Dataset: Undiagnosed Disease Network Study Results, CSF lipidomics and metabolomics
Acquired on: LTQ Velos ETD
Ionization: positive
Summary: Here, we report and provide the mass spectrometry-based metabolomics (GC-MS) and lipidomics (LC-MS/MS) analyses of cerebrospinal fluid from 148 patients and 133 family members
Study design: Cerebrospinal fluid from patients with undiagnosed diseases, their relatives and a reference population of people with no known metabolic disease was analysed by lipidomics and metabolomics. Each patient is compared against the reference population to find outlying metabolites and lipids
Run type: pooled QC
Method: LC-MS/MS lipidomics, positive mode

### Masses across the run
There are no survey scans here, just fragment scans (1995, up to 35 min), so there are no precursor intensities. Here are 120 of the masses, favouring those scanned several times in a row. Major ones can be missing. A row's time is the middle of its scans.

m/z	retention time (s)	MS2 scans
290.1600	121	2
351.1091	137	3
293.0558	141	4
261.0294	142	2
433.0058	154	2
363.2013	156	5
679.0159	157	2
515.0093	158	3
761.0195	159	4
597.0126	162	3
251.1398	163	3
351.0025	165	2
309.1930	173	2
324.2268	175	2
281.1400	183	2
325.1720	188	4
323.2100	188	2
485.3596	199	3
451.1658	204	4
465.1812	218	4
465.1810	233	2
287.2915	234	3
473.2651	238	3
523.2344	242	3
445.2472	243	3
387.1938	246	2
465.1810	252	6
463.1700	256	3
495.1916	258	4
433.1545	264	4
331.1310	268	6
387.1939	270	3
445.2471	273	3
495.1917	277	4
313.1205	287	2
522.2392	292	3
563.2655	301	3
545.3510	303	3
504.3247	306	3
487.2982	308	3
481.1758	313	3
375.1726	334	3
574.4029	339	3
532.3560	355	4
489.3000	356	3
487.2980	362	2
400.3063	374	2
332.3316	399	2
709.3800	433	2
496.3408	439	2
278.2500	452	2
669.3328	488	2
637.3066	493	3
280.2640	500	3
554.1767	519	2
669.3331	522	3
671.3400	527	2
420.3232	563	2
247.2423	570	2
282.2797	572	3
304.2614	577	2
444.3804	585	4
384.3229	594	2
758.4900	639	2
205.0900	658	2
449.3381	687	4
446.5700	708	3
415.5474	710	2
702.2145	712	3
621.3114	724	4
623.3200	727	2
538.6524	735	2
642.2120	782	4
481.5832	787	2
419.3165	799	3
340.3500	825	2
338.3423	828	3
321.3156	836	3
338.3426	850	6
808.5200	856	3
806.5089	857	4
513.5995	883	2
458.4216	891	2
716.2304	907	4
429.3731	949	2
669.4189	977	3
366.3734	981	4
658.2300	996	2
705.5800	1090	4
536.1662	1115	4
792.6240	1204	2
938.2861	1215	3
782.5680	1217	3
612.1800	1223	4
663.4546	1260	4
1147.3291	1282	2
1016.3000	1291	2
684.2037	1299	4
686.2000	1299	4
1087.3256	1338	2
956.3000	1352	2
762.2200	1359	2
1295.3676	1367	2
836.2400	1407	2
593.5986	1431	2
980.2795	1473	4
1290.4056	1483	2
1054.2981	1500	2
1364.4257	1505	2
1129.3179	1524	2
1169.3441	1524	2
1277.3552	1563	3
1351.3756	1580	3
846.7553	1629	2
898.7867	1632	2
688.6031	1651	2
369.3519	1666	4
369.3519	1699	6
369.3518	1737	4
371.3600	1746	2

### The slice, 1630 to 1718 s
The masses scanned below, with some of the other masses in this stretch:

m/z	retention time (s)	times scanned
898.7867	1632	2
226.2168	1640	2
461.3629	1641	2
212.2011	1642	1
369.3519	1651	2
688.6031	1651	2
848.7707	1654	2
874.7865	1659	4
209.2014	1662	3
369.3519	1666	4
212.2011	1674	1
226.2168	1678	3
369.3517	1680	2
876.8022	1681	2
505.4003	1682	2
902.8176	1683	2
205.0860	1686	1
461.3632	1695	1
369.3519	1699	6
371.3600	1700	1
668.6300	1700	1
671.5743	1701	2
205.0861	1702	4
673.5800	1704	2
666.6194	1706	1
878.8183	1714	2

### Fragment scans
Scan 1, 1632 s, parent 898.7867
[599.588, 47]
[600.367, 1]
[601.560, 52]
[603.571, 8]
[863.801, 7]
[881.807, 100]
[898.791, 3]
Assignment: Tentative composition C57H104NO6+. A better scan would help confirm this. Some main peaks are unassigned, so the spectrum may be mixed.

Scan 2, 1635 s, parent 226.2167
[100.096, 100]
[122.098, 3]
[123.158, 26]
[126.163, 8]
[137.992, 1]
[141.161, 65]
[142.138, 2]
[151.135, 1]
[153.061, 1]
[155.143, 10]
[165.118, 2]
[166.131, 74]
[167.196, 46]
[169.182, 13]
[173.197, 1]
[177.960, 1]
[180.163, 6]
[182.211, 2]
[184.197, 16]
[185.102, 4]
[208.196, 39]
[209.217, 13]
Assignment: Tentative composition C14H28NO+. A better scan would help confirm this. Some main peaks are unassigned, so the spectrum may be mixed.

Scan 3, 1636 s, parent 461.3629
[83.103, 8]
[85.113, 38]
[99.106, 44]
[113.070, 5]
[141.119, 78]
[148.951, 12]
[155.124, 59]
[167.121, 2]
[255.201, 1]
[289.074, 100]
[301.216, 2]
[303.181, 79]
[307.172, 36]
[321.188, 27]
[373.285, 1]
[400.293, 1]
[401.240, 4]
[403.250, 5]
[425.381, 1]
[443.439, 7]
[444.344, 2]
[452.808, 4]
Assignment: Tentative composition C29H49O4+. This ion alone may not settle the call. Some main peaks are unassigned, so the spectrum may be mixed.

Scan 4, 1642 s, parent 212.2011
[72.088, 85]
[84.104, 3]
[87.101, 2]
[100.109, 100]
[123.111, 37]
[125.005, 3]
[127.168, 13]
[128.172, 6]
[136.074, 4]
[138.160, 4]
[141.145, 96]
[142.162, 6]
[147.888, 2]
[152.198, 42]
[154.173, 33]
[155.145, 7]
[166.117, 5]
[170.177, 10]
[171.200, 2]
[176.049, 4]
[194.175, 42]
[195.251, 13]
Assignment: Tentative composition C13H26NO+. Some main peaks are unassigned, so the spectrum may be mixed.

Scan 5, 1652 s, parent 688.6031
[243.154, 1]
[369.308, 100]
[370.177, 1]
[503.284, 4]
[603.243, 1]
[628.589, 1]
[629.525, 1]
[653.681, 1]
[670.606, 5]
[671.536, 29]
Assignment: Tentative composition C47H78NO2+. A better scan would help confirm this. Some main peaks are unassigned, so the spectrum may be mixed.

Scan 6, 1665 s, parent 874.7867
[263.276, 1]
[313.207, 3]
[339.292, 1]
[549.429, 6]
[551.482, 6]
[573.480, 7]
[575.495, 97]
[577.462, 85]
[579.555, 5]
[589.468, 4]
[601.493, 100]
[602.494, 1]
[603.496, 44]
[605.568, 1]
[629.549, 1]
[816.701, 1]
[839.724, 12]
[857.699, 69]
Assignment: Tentative composition C55H104NO6+. Some main peaks are unassigned, so the spectrum may be mixed.

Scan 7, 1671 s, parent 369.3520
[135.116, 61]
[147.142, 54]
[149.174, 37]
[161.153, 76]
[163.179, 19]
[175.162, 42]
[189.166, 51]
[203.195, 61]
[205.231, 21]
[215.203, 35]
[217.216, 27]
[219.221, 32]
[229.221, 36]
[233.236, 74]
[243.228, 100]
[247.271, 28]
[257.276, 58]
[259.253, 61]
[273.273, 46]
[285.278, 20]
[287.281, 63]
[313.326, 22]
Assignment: Ion formula C27H45+; adduct and structure open. A better scan would help confirm this. Some main peaks are unassigned, so the spectrum may be mixed.

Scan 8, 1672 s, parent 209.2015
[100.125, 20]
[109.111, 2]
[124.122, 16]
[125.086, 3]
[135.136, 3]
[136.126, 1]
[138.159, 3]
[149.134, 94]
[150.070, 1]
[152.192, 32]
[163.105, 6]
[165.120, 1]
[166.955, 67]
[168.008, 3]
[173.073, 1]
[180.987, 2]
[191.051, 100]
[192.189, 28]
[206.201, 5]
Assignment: Ion formula C13H25N2+; adduct and structure open. A better scan would help confirm this. Some main peaks are unassigned, so the spectrum may be mixed.

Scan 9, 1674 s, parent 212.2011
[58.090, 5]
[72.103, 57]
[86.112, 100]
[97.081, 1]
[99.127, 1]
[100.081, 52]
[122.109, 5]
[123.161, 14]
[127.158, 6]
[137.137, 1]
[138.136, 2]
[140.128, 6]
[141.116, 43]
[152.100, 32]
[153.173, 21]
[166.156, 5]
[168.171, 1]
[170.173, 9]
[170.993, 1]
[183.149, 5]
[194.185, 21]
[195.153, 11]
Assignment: Tentative composition C13H26NO+. Some main peaks are unassigned, so the spectrum may be mixed.

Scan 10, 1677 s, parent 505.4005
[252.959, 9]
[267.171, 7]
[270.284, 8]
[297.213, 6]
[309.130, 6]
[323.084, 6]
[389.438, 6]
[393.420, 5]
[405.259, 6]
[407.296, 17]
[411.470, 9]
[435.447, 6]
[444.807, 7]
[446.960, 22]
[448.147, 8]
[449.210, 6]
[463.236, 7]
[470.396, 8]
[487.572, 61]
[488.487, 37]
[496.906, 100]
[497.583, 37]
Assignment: Tentative composition C30H53N2O4+. A better scan would help confirm this. Some main peaks are unassigned, so the spectrum may be mixed.

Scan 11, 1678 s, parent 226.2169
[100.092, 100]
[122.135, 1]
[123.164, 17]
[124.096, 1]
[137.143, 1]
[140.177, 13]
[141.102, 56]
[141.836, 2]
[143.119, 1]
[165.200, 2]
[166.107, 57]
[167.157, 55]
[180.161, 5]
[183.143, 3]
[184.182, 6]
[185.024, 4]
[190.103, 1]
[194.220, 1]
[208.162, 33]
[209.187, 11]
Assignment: Tentative composition C14H28NO+. A better scan would help confirm this. Some main peaks are unassigned, so the spectrum may be mixed.

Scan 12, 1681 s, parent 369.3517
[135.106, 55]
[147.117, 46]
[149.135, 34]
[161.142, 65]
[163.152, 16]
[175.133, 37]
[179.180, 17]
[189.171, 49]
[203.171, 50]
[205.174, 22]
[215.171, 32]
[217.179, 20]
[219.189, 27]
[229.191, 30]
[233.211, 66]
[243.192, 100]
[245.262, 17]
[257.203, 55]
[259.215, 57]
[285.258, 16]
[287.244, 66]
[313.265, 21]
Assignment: Small ions: 147.117 C11H15+. Formula: undetermined. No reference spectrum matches.

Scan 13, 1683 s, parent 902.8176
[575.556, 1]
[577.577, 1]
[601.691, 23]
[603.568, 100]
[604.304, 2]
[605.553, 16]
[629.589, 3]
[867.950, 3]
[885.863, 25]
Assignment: Tentative composition C57H108NO6+.

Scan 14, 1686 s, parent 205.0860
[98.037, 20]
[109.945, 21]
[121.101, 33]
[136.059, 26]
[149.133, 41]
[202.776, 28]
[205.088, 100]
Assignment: Tentative composition C12H13O3+. A better scan would help confirm this.

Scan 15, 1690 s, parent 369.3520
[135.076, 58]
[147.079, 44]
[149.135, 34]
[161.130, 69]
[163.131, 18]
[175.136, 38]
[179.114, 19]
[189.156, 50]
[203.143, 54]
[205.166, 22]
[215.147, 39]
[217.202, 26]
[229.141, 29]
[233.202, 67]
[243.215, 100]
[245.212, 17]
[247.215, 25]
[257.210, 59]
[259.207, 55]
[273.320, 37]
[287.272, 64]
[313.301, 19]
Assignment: Tentative composition C27H45+. A better scan would help confirm this. Some main peaks are unassigned, so the spectrum may be mixed.

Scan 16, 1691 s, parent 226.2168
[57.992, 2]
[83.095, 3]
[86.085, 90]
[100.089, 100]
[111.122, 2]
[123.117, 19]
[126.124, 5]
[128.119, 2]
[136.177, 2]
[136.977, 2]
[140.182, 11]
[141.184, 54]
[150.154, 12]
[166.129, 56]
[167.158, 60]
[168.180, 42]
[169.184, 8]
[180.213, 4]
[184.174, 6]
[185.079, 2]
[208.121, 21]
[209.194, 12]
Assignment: Tentative composition C14H28NO+. Some main peaks are unassigned, so the spectrum may be mixed.

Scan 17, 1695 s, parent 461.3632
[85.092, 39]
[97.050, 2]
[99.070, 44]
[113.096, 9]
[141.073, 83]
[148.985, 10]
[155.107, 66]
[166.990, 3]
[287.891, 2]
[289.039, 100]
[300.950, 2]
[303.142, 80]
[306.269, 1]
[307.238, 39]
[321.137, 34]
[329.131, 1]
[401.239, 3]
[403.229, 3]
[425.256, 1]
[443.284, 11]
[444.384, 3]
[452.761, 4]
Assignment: Small ions: 155.107 C9H15O2+, 113.096 C7H13O+. Formula: undetermined. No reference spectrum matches.

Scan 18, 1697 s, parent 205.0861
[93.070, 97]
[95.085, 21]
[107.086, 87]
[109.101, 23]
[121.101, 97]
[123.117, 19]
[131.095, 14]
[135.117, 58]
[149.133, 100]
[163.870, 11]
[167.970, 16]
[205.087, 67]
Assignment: Ion formula C12H13O3+; adduct and structure open. (p = 0.97).
Assigned peaks: m/z 93.070 C7H9+ (C5H4O3 lost); m/z 107.086 C8H11+ (C4H2O3 lost); m/z 121.101 C9H13+ (C3O3 lost); m/z 205.087 precursor

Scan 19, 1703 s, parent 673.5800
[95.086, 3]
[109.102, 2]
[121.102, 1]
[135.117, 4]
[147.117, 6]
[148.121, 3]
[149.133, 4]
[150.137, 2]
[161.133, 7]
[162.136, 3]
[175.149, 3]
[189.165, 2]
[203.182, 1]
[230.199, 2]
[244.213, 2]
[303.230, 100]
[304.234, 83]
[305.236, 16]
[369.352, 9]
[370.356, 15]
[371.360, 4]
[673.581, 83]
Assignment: A weak lead: CE 18:2, C45H76O2, [M+Na]+. The selected precursor is its M+2 isotope peak. (p = 0.60)

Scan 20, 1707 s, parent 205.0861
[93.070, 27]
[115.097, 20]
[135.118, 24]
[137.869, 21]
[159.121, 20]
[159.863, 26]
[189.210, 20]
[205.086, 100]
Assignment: Tentative composition C12H13O3+.

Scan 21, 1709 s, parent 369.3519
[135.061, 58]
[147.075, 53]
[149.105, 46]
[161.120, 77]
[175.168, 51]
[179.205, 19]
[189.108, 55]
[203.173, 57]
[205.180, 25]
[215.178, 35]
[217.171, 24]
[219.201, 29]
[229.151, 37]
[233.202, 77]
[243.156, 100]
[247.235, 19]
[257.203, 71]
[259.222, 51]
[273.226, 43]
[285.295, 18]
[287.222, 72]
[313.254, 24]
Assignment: Ion formula C27H45+; adduct and structure open. A better scan would help confirm this. Some main peaks are unassigned, so the spectrum may be mixed.

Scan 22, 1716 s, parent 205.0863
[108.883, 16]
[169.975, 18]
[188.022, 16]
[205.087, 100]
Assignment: Tentative composition C12H13O3+.

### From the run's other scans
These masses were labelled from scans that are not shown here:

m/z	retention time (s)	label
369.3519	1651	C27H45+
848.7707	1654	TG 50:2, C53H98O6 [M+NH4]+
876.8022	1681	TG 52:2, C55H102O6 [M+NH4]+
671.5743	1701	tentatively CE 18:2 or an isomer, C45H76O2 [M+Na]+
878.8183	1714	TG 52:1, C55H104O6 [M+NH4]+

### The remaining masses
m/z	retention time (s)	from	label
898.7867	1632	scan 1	tentatively C57H104NO6+ (the spectrum may be mixed)
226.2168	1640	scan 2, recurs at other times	tentatively C14H28NO+ (the spectrum may be mixed) (perhaps background, or a peak's tail)
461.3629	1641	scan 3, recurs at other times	tentatively C29H49O4+ (the spectrum may be mixed) (perhaps background, or a peak's tail)
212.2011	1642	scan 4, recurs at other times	tentatively C13H26NO+ (the spectrum may be mixed) (perhaps background, or a peak's tail)
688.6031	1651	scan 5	tentatively C47H78NO2+ (the spectrum may be mixed)
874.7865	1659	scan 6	tentatively C55H104NO6+ (the spectrum may be mixed)
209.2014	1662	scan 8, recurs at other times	probably C13H25N2+ (the spectrum may be mixed) (perhaps background, or a peak's tail)
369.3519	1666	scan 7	probably C27H45+ (the spectrum may be mixed)
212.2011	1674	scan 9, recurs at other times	tentatively C13H26NO+ (the spectrum may be mixed) (perhaps background, or a peak's tail)
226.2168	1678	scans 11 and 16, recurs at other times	tentatively C14H28NO+ (the spectrum may be mixed) (perhaps background, or a peak's tail)
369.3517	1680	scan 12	unlabelled
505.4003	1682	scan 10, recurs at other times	tentatively C30H53N2O4+ (the spectrum may be mixed) (perhaps background, or a peak's tail)
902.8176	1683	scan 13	tentatively C57H108NO6+
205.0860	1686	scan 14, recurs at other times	tentatively C12H13O3+ (perhaps background, or a peak's tail)
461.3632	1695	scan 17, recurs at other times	unlabelled (perhaps background, or a peak's tail)
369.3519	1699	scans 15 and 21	tentatively C27H45+ (the spectrum may be mixed)
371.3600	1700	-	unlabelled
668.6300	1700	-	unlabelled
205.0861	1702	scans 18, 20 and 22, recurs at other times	C12H13O3+ (perhaps background, or a peak's tail)
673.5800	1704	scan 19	perhaps an isotope peak of C45H76NaO2+
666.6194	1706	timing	probably [M+NH4]+ of the molecule that gives 671.5743 (tentatively CE 18:2 or an isomer)

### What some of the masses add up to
- At 1701 s, 2 masses probably come from one molecule, tentatively CE 18:2 or an isomer (C45H76O2): 671.5743 [M+Na]+ and 666.6194 [M+NH4]+.